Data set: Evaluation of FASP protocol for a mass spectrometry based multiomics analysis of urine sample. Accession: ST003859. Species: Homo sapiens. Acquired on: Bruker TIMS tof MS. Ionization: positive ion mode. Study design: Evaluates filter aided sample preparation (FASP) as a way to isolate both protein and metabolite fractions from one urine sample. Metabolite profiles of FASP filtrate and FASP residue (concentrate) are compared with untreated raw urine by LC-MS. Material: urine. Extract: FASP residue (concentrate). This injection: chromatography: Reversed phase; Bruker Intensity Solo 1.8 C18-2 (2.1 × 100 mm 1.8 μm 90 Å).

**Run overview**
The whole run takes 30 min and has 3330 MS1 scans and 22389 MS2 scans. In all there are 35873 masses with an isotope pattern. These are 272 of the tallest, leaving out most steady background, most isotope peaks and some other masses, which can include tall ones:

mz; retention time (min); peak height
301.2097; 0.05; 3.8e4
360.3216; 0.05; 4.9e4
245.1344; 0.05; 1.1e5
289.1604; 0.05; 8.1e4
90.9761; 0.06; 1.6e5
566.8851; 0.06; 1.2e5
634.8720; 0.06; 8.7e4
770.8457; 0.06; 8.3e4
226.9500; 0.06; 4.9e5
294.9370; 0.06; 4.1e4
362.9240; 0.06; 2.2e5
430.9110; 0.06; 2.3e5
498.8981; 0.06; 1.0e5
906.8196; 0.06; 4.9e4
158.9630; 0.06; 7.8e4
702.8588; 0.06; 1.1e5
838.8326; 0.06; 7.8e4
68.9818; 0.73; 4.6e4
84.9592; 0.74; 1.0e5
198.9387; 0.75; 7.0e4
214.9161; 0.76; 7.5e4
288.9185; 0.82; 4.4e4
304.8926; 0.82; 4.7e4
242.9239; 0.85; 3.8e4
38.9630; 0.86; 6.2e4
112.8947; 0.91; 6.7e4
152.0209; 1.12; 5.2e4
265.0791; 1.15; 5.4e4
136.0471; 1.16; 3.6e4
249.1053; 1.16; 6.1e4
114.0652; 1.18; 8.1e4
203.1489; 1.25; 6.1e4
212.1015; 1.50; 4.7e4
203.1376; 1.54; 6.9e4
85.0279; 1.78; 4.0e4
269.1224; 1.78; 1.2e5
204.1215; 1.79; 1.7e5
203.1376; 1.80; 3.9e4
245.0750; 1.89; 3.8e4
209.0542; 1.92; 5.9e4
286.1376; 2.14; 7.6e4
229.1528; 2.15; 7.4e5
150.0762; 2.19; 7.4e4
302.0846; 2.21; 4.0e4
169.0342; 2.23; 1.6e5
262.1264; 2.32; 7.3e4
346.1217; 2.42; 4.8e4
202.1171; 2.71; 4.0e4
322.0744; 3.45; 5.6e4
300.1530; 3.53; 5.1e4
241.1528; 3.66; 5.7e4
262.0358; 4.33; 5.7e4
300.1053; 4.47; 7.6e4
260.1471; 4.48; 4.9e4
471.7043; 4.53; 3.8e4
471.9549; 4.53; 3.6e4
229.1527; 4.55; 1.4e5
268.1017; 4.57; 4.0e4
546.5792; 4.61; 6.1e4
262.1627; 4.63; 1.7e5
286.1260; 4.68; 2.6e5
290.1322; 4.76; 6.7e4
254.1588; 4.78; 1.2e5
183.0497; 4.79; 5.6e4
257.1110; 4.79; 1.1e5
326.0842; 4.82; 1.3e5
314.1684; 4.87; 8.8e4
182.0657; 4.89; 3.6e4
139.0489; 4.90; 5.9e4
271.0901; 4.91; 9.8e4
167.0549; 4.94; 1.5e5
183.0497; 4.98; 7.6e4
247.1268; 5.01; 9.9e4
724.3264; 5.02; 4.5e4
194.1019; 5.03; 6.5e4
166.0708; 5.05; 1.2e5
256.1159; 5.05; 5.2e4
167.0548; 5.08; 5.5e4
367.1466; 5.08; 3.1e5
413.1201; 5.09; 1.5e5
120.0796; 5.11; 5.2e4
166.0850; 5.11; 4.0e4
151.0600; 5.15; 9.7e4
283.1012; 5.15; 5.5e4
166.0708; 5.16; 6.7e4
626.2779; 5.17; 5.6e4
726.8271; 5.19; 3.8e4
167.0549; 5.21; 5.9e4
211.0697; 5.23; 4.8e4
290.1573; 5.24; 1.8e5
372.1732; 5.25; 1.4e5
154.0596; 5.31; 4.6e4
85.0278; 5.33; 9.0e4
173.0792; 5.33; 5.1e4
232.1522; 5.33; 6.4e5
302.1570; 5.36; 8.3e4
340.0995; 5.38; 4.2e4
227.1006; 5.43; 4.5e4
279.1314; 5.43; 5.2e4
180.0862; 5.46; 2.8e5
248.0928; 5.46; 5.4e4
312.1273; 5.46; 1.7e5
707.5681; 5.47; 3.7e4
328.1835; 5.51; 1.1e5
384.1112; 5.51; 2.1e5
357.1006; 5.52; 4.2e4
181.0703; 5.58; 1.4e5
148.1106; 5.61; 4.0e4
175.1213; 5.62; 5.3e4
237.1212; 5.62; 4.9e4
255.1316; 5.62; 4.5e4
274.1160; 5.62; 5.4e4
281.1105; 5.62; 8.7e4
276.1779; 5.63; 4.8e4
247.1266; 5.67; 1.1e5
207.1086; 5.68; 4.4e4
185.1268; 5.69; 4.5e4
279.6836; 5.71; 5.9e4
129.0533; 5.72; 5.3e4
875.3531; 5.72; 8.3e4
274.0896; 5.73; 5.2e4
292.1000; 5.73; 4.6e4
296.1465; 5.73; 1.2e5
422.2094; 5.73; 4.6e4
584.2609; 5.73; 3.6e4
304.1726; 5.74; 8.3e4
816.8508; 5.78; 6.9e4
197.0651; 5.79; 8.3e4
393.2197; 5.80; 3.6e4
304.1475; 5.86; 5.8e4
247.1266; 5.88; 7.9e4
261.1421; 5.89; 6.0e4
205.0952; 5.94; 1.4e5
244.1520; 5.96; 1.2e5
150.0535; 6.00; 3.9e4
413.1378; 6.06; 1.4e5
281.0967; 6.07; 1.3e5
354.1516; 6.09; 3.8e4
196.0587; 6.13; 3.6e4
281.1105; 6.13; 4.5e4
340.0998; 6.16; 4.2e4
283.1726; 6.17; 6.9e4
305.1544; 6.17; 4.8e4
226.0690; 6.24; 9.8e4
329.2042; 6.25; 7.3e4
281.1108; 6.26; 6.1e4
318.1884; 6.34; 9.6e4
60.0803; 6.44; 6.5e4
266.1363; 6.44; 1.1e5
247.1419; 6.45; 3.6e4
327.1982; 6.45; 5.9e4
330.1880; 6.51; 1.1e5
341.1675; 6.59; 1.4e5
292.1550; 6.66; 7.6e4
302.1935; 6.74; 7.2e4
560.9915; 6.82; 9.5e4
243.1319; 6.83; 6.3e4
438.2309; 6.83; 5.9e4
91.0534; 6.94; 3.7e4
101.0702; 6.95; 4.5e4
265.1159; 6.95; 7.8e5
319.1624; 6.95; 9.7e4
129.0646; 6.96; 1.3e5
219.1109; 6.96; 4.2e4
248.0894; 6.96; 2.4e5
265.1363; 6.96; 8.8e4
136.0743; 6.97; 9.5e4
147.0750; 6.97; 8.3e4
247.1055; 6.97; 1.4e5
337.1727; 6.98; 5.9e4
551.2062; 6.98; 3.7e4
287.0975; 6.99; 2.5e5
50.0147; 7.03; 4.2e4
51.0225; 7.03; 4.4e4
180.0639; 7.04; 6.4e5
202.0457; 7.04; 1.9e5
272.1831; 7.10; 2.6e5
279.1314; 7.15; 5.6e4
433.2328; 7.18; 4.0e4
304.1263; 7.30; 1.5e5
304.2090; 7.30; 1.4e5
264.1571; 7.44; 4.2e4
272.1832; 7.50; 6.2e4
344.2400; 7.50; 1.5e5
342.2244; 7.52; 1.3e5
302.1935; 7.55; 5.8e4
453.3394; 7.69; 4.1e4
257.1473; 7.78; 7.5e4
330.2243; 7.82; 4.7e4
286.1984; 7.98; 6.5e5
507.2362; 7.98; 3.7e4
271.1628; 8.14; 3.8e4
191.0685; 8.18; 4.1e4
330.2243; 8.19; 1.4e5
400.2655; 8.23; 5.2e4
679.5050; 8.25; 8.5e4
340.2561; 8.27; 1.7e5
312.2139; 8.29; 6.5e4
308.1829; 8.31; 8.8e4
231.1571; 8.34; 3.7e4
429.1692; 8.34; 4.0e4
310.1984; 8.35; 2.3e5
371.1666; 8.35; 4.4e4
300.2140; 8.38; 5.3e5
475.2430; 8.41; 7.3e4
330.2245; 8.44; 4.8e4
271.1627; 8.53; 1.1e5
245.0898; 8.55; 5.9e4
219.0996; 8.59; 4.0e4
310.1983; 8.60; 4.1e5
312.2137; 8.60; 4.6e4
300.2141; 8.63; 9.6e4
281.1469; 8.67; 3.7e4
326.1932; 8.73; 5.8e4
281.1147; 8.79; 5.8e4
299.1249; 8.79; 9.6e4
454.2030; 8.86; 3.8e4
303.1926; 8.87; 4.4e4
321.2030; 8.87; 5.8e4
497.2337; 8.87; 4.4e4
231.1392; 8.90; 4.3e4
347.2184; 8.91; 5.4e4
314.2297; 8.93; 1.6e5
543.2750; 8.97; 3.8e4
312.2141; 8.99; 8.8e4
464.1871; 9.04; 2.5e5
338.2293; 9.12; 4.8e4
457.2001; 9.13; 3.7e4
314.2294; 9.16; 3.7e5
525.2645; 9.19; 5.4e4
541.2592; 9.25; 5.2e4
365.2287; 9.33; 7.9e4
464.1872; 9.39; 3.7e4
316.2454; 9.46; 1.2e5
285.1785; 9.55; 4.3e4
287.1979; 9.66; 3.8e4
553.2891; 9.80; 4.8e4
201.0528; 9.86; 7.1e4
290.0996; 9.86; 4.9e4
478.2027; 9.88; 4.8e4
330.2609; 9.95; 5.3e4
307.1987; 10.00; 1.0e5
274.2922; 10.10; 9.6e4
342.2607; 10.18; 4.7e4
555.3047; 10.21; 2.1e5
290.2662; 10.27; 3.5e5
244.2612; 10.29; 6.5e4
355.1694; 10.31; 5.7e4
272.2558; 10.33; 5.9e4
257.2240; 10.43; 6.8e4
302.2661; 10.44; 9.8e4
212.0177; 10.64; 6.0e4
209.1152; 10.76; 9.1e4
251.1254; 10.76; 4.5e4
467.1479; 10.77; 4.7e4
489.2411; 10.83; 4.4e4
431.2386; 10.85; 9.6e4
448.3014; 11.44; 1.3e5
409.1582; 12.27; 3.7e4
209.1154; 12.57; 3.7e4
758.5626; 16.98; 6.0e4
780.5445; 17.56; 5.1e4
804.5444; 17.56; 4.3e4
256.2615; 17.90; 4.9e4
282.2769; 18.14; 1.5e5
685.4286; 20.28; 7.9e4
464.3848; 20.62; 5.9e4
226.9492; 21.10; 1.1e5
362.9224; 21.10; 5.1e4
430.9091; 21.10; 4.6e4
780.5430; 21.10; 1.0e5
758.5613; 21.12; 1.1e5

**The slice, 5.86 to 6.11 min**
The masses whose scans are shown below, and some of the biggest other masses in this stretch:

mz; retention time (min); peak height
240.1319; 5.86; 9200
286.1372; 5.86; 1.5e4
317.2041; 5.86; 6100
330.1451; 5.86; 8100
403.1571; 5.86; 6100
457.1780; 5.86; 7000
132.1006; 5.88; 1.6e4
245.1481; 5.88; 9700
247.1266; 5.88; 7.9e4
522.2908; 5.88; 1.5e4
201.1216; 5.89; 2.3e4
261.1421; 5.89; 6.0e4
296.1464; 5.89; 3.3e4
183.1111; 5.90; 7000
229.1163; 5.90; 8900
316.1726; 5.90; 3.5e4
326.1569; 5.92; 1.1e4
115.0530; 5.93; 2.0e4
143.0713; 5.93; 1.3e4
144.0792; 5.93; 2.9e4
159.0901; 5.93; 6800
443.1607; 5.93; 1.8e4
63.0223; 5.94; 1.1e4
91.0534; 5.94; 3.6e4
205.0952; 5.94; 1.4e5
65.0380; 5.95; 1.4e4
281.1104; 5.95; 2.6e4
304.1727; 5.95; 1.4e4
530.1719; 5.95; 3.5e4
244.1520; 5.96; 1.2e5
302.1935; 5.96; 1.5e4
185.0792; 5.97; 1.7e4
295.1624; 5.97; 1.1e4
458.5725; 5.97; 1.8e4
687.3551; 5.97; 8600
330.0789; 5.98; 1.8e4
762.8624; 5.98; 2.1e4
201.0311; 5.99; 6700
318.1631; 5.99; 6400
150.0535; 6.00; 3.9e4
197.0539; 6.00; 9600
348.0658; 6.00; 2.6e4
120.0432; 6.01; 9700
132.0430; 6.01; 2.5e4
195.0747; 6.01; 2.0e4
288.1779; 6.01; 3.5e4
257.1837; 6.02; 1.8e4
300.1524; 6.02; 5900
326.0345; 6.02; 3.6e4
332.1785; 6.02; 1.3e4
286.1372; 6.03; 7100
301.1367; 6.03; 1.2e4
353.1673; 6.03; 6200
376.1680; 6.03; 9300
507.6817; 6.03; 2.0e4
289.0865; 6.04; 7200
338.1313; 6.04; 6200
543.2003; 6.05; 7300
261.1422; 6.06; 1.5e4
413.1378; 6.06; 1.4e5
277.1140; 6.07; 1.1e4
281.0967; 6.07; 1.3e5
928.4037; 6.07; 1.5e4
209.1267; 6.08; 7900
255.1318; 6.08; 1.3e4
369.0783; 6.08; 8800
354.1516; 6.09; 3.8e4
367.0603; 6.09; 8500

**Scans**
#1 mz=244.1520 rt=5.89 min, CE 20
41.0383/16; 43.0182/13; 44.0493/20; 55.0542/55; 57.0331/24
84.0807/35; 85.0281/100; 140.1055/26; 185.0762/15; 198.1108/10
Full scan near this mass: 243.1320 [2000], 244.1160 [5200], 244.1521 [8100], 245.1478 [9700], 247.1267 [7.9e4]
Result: The ion is C12H22NO4+. Class: Fatty Acyls.
Assigned peaks: 41.0383 = C3H5+ | 43.0182 = C2H3O+ | 44.0493 = C2H6N+ | 55.0542 = C4H7+ loss of C8H15NO4 | 57.0331 = C3H5O+ loss of C9H17NO3 | 84.0807 = C5H10N+ loss of C7H12O4 | 85.0281 = C4H5O2+ loss of C8H17NO2 | 140.1055 = C8H14NO+ loss of C4H8O3 | 198.1108 = C10H16NO3+ loss of C2H6O

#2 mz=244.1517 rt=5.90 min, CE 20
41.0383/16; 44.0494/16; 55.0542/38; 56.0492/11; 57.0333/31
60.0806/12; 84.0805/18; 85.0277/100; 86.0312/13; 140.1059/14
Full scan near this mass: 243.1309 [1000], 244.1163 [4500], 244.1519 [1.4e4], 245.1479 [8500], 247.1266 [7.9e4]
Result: Fragments are those of a acylcarnitine. Mass fits CAR 5:1, C12H21NO4, as [M+H]+. Double-bond position and branching are not determined.
Assigned peaks: 41.0383 = C3H5+ | 44.0494 = C2H6N+ | 55.0542 = C4H7+ loss of C8H15NO4 | 56.0492 = C3H6N+ loss of C9H16O4 | 57.0333 = C3H5O+ loss of C9H17NO3 | 60.0806 = C3H10N+ loss of C9H12O4 | 84.0805 = C5H10N+ loss of C7H12O4 | 85.0277 = C4H5O2+ loss of C8H17NO2 | 140.1059 = C8H14NO+ loss of C4H8O3

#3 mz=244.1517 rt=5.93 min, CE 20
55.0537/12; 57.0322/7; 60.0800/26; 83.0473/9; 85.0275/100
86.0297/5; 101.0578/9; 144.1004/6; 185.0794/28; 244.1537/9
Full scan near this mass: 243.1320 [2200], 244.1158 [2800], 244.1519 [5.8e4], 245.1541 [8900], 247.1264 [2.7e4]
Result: acylcarnitine; CAR 5:1; C12H21NO4; [M+H]+.
Assigned peaks: 55.0537 = C4H7+ loss of C8H15NO4 | 57.0322 = C3H5O+ loss of C9H17NO3 | 60.0800 = C3H10N+ loss of C9H12O4 | 85.0275 = C4H5O2+ loss of C8H17NO2 | 144.1004 = C7H14NO2+ loss of C5H8O2 | 185.0794 = C9H13O4+ loss of C3H9N | 244.1537 = C12H22NO4+ precursor

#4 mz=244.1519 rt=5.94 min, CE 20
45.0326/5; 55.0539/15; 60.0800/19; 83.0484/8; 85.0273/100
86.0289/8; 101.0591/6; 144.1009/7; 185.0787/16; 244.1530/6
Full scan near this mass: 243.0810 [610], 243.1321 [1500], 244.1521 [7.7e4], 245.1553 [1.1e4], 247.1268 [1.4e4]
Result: acylcarnitine; CAR 5:1; C12H21NO4; [M+H]+. The chain is known only by its carbons and double bonds.
Assigned peaks: 45.0326 = C2H5O+ loss of C10H17NO3 | 55.0539 = C4H7+ loss of C8H15NO4 | 60.0800 = C3H10N+ loss of C9H12O4 | 83.0484 = C5H7O+ loss of C7H15NO3 | 85.0273 = C4H5O2+ loss of C8H17NO2 | 101.0591 = C5H9O2+ loss of C7H13NO2 | 144.1009 = C7H14NO2+ loss of C5H8O2 | 185.0787 = C9H13O4+ loss of C3H9N | 244.1530 = C12H22NO4+ precursor

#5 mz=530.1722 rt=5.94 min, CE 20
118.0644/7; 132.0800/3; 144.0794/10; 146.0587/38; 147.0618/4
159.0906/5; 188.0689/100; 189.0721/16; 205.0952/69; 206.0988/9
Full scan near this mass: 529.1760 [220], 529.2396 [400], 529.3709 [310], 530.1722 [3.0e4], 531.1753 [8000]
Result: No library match. No formula scored well. Small ions: 144.0794 C10H10N+, 118.0644 C8H8N+.

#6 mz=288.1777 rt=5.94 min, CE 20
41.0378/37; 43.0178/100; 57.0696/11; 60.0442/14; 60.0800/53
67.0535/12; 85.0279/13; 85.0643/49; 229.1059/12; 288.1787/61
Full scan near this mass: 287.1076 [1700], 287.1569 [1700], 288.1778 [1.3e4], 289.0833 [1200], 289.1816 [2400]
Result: Ion formula probably C14H26NO5+.
Assigned peaks: 41.0378 = C3H5+ | 43.0178 = C2H3O+ | 57.0696 = C4H9+ | 60.0442 = C2H6NO+ | 60.0800 = C3H10N+ | 67.0535 = C5H7+ | 85.0279 = C4H5O2+ | 85.0643 = C5H9O+ | 229.1059 = C11H17O5+ loss of C3H9N | 288.1787 = C14H26NO5+ precursor

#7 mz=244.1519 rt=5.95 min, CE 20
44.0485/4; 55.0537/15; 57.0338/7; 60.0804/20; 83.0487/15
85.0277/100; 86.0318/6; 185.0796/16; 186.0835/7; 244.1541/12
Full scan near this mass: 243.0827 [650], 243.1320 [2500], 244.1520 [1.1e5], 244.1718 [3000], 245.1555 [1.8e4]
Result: acylcarnitine; CAR 5:1; C12H21NO4; [M+H]+.
Assigned peaks: 55.0537 = C4H7+ loss of C8H15NO4 | 57.0338 = C3H5O+ loss of C9H17NO3 | 60.0804 = C3H10N+ loss of C9H12O4 | 83.0487 = C5H7O+ loss of C7H15NO3 | 85.0277 = C4H5O2+ loss of C8H17NO2 | 185.0796 = C9H13O4+ loss of C3H9N | 244.1541 = C12H22NO4+ precursor

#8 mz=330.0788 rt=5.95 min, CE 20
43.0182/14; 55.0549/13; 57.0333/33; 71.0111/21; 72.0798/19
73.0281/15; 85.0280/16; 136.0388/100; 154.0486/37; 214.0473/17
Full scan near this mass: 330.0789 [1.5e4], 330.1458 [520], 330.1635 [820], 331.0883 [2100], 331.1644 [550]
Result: Ion C13H16NO9+, likely [M+H]+ of C13H15NO9; structure open. Class: Organooxygen compounds.
Assigned peaks: 43.0182 = C2H3O+ | 57.0333 = C3H5O+ | 72.0798 = C4H10N+ | 73.0281 = C3H5O2+ | 85.0280 = C4H5O2+ | 136.0388 = C7H6NO2+ loss of C6H10O7 | 154.0486 = C7H8NO3+ loss of C6H8O6

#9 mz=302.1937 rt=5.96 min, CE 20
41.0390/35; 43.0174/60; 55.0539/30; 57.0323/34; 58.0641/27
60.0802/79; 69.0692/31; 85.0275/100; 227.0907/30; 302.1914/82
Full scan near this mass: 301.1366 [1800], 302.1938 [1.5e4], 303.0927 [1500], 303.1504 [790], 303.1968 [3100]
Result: Fragments are those of a acylcarnitine. Mass fits CAR 8:1;O, C15H27NO5, as [M+H]+.
Assigned peaks: 41.0390 = C3H5+ | 43.0174 = C2H3O+ | 55.0539 = C4H7+ | 57.0323 = C3H5O+ | 58.0641 = C3H8N+ | 60.0802 = C3H10N+ | 69.0692 = C5H9+ | 85.0275 = C4H5O2+ | 302.1914 = C15H28NO5+ precursor

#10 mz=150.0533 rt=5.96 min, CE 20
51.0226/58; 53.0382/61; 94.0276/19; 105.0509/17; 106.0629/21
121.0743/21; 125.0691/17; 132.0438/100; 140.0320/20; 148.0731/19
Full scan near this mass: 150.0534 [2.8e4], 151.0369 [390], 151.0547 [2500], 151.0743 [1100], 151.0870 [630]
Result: Ion formula probably C8H8NO2+.
Assigned peaks: 51.0226 = C4H3+ loss of C4H5NO2 | 53.0382 = C4H5+ loss of C4H3NO2 | 94.0276 = C5H4NO+ loss of C3H4O | 132.0438 = C8H6NO+ loss of H2O

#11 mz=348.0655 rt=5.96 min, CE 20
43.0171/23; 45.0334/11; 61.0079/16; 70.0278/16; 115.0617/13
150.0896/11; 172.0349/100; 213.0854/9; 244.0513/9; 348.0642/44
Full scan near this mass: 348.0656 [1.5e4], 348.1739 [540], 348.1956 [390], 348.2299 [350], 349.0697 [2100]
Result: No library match. No formula scored well. Precursor loses C6H8O6 to 172.0349. Small ions: 70.0278 C3H4NO+, 45.0334 C2H5O+, 43.0171 C2H3O+.

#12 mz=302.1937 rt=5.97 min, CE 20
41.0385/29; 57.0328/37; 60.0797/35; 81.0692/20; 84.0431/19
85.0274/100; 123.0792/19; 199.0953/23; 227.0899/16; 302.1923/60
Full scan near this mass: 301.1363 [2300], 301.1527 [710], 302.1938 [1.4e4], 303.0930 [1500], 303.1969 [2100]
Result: Fragments are those of a acylcarnitine. Mass fits CAR 8:1;O, C15H27NO5, as [M+H]+. The places of the oxygens and of any double bond are not determined.
Assigned peaks: 41.0385 = C3H5+ | 57.0328 = C3H5O+ | 60.0797 = C3H10N+ | 81.0692 = C6H9+ | 84.0431 = C4H6NO+ | 85.0274 = C4H5O2+ | 123.0792 = C8H11O+ loss of C7H17NO4 | 199.0953 = C10H15O4+ loss of C5H13NO | 302.1923 = C15H28NO5+ precursor

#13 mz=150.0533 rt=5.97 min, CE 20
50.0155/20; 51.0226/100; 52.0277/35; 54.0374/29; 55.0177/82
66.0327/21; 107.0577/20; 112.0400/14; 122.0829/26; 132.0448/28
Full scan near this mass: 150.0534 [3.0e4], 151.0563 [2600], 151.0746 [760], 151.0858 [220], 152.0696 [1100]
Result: Ion formula probably C8H8NO2+.
Assigned peaks: 50.0155 = C4H2+• | 51.0226 = C4H3+ loss of C4H5NO2 | 55.0177 = C3H3O+ loss of C5H5NO | 66.0327 = C4H4N+ loss of C4H4O2
Chance of each structure for C8H7NO2 [M+H]+: 2H-[1,4]dioxepino[2,3-b]pyridine, C1=COc2ncccc2OC1 8% | 2,5-dihydropyrano[3,2-b]pyridin-6-one, O=c1ccc2c([nH]1)C=CCO2 4% | other 88%

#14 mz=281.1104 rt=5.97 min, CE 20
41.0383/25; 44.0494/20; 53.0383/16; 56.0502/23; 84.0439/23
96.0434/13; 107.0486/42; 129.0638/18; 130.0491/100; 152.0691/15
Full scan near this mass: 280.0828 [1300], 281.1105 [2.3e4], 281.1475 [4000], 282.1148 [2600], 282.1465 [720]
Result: Ion C13H17N2O5+, likely [M+H]+ of C13H16N2O5; structure open. Class: Carboxylic acids and derivatives.
Assigned peaks: 41.0383 = C3H5+ | 44.0494 = C2H6N+ | 53.0383 = C4H5+ | 84.0439 = C4H6NO+ loss of C9H11NO4 | 96.0434 = C5H6NO+ loss of C8H11NO4 | 107.0486 = C7H7O+ loss of C6H10N2O4 | 130.0491 = C5H8NO3+ loss of C8H9NO2 | 152.0691 = C8H10NO2+ loss of C5H7NO3
Chance of each structure for C13H16N2O5 [M+H]+: 3-hydroxyphenylacetoylglutamine, NC(=O)CCC(NC(=O)Cc1cccc(O)c1)C(=O)O 8% | NC(=O)CCC(NC(=O)Cc1ccc(O)cc1)C(=O)O (in silico) 3% | other 89%

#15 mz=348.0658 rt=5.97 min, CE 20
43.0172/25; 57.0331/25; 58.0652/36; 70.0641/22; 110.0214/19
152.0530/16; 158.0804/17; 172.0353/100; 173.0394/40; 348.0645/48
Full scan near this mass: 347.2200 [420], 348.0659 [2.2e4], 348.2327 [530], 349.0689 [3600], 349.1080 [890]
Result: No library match. No formula scored well. Precursor loses C6H8O6 to 172.0353. Small ions: 70.0641 C4H8N+, 58.0652 C3H8N+, 57.0331 C3H5O+, 43.0172 C2H3O+. Commonly read as 70.0641 (proline immonium), though other structures fit.

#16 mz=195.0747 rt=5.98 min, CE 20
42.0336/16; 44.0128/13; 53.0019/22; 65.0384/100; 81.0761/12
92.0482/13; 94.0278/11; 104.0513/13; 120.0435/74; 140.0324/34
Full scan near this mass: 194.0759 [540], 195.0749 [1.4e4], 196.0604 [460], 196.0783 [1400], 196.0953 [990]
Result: Tentatively 4-Aminohippuric acid, Nc1ccc(C(=O)NCC(=O)O)cc1 (C9H10N2O3, [M+H]+). Class: Benzene and substituted derivatives.
Assigned peaks: 42.0336 = C2H4N+ loss of C7H7NO3 | 44.0128 = CH2NO+ loss of C8H9NO2 | 53.0019 = C3HO+ loss of C6H10N2O2 | 65.0384 = C5H5+ loss of C4H6N2O3 | 92.0482 = C6H6N+ loss of C3H5NO3 | 94.0278 = C5H4NO+ loss of C4H7NO2 | 120.0435 = C7H6NO+ loss of C2H5NO2 | 140.0324 = C6H6NO3+ loss of C3H5N
Chance of each structure for C9H10N2O3 [M+H]+: 4-Aminohippuric acid, Nc1ccc(C(=O)NCC(=O)O)cc1 62% | 4-pyridylacetylglycine, O=C(O)CNC(=O)Cc1ccncc1 3% | other 35%

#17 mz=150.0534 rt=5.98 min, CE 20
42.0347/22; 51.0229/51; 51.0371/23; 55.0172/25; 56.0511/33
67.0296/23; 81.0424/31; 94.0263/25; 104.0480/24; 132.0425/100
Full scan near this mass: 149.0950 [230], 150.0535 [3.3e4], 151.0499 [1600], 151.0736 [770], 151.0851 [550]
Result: Ion formula probably C8H8NO2+.

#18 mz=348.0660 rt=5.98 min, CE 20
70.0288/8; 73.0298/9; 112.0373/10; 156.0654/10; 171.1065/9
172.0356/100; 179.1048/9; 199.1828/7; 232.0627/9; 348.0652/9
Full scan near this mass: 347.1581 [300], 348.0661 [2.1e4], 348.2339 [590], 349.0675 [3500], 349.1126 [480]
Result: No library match. No formula scored well. Precursor loses C6H8O6 to 172.0356.

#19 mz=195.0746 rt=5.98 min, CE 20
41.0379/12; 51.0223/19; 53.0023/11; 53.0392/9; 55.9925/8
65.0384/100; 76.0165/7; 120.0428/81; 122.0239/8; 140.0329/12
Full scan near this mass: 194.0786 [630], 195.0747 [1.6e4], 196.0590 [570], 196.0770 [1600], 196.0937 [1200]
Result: Tentatively 4-Aminohippuric acid, Nc1ccc(C(=O)NCC(=O)O)cc1 (C9H10N2O3, [M+H]+).
Assigned peaks: 41.0379 = C3H5+ loss of C6H6N2O3 | 51.0223 = C4H3+ loss of C5H8N2O3 | 53.0023 = C3HO+ loss of C6H10N2O2 | 65.0384 = C5H5+ loss of C4H6N2O3 | 120.0428 = C7H6NO+ loss of C2H5NO2 | 140.0329 = C6H6NO3+ loss of C3H5N
Chance of each structure for C9H10N2O3 [M+H]+: 4-Aminohippuric acid, Nc1ccc(C(=O)NCC(=O)O)cc1 62% | other 38%

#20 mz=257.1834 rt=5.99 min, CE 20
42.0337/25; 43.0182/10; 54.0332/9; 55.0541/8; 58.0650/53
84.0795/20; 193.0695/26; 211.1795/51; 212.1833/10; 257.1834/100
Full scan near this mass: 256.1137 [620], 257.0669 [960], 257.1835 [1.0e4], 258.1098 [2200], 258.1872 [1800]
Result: Ion formula probably C13H25N2O3+.
Assigned peaks: 42.0337 = C2H4N+ | 43.0182 = C2H3O+ | 54.0332 = C3H4N+ | 55.0541 = C4H7+ | 58.0650 = C3H8N+ loss of C10H17NO3 | 84.0795 = C5H10N+ loss of C8H15NO3 | 211.1795 = C12H23N2O+ loss of CH2O2 | 257.1834 = C13H25N2O3+ precursor

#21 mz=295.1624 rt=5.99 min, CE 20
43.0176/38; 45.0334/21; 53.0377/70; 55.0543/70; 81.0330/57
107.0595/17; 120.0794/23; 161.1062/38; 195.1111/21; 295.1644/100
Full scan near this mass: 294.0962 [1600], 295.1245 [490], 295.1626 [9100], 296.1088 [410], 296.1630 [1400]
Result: Ion formula probably C15H23N2O4+. This spectrum alone may not be enough to confirm it.
Assigned peaks: 43.0176 = C2H3O+ | 45.0334 = C2H5O+ | 53.0377 = C4H5+ | 55.0543 = C4H7+ | 81.0330 = C5H5O+ | 107.0595 = C6H7N2+ loss of C9H16O4 | 120.0794 = C8H10N+ loss of C7H13NO4 | 161.1062 = C10H13N2+ loss of C5H10O4 | 195.1111 = C10H15N2O2+ loss of C5H8O2 | 295.1644 = C15H23N2O4+ precursor

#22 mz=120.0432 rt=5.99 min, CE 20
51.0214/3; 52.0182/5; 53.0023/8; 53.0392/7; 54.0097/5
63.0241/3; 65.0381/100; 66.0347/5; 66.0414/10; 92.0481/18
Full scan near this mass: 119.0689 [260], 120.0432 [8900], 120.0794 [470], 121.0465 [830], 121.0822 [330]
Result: Appears at about the same time as scan 16, whose fragments include this mass, so it may be a piece formed before the scan. Going by this scan only: [M+H-H2O]+ of C7H7NO2; probably 2-Aminobenzoic acid, Nc1ccccc1C(=O)O or a near isomer.
Assigned peaks: 52.0182 = C3H2N+ loss of C4H4O | 53.0023 = C3HO+ loss of C4H5N | 65.0381 = C5H5+ loss of C2HNO | 92.0481 = C6H6N+ loss of CO
Chance of each structure for C7H7NO2 [M+H-H2O]+: 2-Aminobenzoic acid, Nc1ccccc1C(=O)O 45% | other 55%

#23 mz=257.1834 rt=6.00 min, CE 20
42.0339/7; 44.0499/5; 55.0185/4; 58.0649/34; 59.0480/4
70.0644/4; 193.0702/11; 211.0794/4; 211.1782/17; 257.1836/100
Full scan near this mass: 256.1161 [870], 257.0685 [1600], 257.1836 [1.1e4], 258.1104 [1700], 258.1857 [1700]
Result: Ion formula probably C13H25N2O3+.
Assigned peaks: 42.0339 = C2H4N+ | 44.0499 = C2H6N+ | 58.0649 = C3H8N+ loss of C10H17NO3 | 59.0480 = C3H7O+ loss of C10H18N2O2 | 70.0644 = C4H8N+ loss of C9H17NO3 | 211.1782 = C12H23N2O+ loss of CH2O2 | 257.1836 = C13H25N2O3+ precursor

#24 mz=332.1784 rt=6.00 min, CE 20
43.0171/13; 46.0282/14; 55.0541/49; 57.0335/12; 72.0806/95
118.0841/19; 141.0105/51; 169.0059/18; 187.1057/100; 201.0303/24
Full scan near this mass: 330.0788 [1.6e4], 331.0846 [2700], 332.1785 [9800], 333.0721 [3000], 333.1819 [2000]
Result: Ion C14H26N3O6+, likely [M+H]+ of C14H25N3O6; structure open.
Assigned peaks: 43.0171 = C2H3O+ | 46.0282 = CH4NO+ | 55.0541 = C4H7+ | 57.0335 = C3H5O+ | 72.0806 = C4H10N+ | 187.1057 = C8H15N2O3+ loss of C6H11NO3

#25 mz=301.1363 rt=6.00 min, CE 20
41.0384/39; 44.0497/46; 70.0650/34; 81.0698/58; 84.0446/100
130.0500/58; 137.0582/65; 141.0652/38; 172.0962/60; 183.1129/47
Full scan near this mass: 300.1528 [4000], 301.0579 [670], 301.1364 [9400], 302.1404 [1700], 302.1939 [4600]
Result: Ion formula probably C13H21N2O6+. Class: Carboxylic acids and derivatives.
Assigned peaks: 41.0384 = C3H5+ | 44.0497 = C2H6N+ | 70.0650 = C4H8N+ | 81.0698 = C6H9+ | 84.0446 = C4H6NO+ | 137.0582 = C8H9O2+ loss of C5H12N2O4 | 141.0652 = C6H9N2O2+ loss of C7H12O4 | 172.0962 = C8H14NO3+ loss of C5H7NO3

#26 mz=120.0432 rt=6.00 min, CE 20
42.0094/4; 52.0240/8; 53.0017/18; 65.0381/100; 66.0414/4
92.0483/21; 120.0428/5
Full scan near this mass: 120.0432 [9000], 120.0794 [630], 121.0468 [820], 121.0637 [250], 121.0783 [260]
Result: Elutes with scan 16, which has this ion among its fragments, so it may be a piece broken off in the ion source. From this scan alone: The ion is C7H6NO+.
Assigned peaks: 53.0017 = C3HO+ loss of C4H5N | 65.0381 = C5H5+ loss of C2HNO | 92.0483 = C6H6N+ loss of CO | 120.0428 = C7H6NO+ precursor

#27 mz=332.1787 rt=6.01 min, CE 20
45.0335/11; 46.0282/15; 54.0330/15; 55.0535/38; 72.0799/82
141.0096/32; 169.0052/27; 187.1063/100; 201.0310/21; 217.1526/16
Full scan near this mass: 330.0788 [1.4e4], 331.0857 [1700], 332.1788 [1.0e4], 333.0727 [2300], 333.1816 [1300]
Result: Ion C14H26N3O6+, likely [M+H]+ of C14H25N3O6; structure open.
Assigned peaks: 45.0335 = C2H5O+ | 46.0282 = CH4NO+ | 54.0330 = C3H4N+ | 55.0535 = C4H7+ | 72.0799 = C4H10N+ | 187.1063 = C8H15N2O3+ loss of C6H11NO3 | 217.1526 = C10H21N2O3+ loss of C4H5NO3

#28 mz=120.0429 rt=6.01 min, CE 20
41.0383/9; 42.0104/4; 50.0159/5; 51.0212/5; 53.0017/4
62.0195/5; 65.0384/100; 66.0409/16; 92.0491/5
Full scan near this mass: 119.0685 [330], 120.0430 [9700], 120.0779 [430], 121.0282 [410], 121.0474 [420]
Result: Comes out with scan 16, whose fragments include this mass, so it may be a piece broken off in the ion source. From this scan alone: The ion is C7H6NO+.
Assigned peaks: 53.0017 = C3HO+ loss of C4H5N | 65.0384 = C5H5+ loss of C2HNO | 92.0491 = C6H6N+ loss of CO

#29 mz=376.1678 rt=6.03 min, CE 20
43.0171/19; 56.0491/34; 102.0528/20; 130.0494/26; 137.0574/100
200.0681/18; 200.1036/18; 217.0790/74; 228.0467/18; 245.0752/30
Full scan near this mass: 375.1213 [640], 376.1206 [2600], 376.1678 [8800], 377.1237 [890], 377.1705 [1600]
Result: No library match. No formula scored well. Small ions: 130.0494 C5H8NO3+, 56.0491 C3H6N+, 43.0171 C2H3O+.

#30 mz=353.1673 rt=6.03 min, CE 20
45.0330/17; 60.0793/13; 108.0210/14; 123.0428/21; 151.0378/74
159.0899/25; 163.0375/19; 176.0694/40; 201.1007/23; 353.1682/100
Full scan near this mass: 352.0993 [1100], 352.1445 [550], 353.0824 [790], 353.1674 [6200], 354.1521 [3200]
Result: Ion formula probably C17H25N2O6+.
Assigned peaks: 45.0330 = C2H5O+ | 123.0428 = C7H7O2+ | 151.0378 = C8H7O3+ | 159.0899 = C10H11N2+ loss of C7H14O6 | 163.0375 = C9H7O3+ loss of C8H18N2O3 | 176.0694 = C10H10NO2+ loss of C7H15NO4 | 201.1007 = C12H13N2O+ loss of C5H12O5 | 353.1682 = C17H25N2O6+ precursor
Chance of each structure for C17H24N2O6 [M+H]+: COc1cc(C(=O)NC2COCCC2OCC(=O)N(C)C)ccc1O 18% | other 82%

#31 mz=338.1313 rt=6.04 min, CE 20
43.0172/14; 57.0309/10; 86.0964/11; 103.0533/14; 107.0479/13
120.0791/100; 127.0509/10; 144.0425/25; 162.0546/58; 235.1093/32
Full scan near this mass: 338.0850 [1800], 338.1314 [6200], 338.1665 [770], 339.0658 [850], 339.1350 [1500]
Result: Ion formula probably C15H20N3O6+. This scan alone may not settle the call.
Assigned peaks: 43.0172 = C2H3O+ | 86.0964 = C5H12N+ | 103.0533 = C8H7+ | 107.0479 = C7H7O+ | 120.0791 = C8H10N+ | 144.0425 = C9H6NO+ loss of C6H14N2O5 | 162.0546 = C9H8NO2+ loss of C6H12N2O4
Chance of each structure for C15H19N3O6 [M+H]+: Asp-Gly-Phe, NC(CC(=O)O)C(=O)NCC(=O)NC(Cc1ccccc1)C(=O)O 13% | Gly-Asp-Phe, NCC(=O)NC(CC(=O)O)C(=O)NC(Cc1ccccc1)C(=O)O 6% | other 81%

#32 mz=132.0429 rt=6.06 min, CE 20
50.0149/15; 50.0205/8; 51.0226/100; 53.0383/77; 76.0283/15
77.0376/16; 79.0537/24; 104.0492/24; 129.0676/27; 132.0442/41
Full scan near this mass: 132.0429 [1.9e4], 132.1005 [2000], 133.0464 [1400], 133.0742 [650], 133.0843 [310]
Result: Comes out with scan 10, which has this ion among its fragments, so it may be a piece formed before the scan. From this scan alone: Ion formula probably C8H6NO+.
Assigned peaks: 50.0149 = C4H2+• | 51.0226 = C4H3+ loss of C4H3NO | 77.0376 = C6H5+ loss of C2HNO | 104.0492 = C7H6N+ loss of CO | 132.0442 = C8H6NO+ precursor

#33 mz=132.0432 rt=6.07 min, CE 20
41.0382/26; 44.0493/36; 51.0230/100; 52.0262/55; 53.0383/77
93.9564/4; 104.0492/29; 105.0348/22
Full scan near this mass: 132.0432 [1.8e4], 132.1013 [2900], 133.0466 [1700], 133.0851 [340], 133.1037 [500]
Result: Elutes with scan 10, which has this ion among its fragments, so it may be a piece formed before the scan. Without that clue: The ion is C8H6NO+.

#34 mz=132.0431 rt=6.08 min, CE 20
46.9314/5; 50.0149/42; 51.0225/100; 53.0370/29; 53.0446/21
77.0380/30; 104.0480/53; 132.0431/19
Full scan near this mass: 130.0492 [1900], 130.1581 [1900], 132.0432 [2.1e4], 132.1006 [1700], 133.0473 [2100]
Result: Appears at about the same time as scan 10, which has this ion among its fragments, so it may be a piece formed before the scan. Without that clue: Ion formula probably C8H6NO+.
Assigned peaks: 50.0149 = C4H2+• | 51.0225 = C4H3+ loss of C4H3NO | 77.0380 = C6H5+ loss of C2HNO | 104.0480 = C7H6N+ loss of CO | 132.0431 = C8H6NO+ precursor

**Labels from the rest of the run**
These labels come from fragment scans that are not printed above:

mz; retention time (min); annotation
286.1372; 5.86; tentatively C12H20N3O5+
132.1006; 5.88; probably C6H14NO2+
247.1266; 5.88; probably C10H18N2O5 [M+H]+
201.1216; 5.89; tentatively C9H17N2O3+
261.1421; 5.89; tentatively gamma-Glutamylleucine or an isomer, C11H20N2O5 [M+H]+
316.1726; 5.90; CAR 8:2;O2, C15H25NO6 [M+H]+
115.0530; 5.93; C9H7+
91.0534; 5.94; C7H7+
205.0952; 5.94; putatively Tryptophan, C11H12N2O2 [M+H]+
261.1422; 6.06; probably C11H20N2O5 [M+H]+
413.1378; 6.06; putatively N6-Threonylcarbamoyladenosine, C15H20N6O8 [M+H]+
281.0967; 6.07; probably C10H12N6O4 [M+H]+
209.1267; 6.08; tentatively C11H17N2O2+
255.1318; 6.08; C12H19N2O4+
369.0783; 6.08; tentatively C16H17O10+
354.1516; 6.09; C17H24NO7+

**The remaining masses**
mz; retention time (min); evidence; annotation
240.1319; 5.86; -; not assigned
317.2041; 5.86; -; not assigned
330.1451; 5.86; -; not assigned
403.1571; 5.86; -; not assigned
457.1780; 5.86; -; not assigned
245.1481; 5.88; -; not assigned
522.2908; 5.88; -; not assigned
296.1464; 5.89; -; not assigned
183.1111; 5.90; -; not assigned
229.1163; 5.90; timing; probably [M+H-H2O]+ of the molecule that gives 247.1266 (C10H18N2O5)
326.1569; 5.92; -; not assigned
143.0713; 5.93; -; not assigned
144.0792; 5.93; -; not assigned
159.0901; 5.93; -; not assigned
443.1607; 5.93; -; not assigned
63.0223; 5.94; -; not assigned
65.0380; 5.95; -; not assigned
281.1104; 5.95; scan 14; probably C13H16N2O5 [M+H]+
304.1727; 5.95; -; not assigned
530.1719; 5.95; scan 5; not assigned
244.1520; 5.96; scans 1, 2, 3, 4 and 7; CAR 5:1, C12H21NO4 [M+H]+
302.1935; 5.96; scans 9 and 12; CAR 8:1;O, C15H27NO5 [M+H]+
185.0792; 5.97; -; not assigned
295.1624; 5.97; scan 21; tentatively C15H23N2O4+
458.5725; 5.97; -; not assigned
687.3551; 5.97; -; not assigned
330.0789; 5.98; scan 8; probably C13H15NO9 [M+H]+
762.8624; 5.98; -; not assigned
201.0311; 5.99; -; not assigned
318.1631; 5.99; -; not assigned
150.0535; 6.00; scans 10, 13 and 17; tentatively C8H8NO2+
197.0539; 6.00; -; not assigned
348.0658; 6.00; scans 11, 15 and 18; not assigned
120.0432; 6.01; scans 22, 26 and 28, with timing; likely 2-Aminobenzoic acid or an isomer, C7H7NO2 [M+H-H2O]+, though it may just be an in-source fragment of the molecule that gives 195.0747 (tentatively 4-Aminohippuric acid)
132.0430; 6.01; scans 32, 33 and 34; tentatively C8H6NO+
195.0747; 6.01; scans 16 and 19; tentatively 4-Aminohippuric acid, C9H10N2O3 [M+H]+
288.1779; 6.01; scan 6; tentatively C14H26NO5+
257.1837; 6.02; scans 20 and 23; tentatively C13H25N2O3+
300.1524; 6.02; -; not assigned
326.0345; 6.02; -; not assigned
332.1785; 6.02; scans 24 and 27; probably C14H25N3O6 [M+H]+
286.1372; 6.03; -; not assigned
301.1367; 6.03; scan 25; tentatively C13H21N2O6+
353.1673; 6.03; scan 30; tentatively C17H25N2O6+
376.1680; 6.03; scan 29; not assigned
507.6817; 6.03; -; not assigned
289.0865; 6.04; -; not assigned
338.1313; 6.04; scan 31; tentatively C15H20N3O6+
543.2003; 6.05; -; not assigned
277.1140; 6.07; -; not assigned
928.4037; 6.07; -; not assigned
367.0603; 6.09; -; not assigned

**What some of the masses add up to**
- At 5.88 min, 2 masses probably come from one molecule, C10H18N2O5: 247.1266 [M+H]+ and 229.1163 [M+H-H2O]+.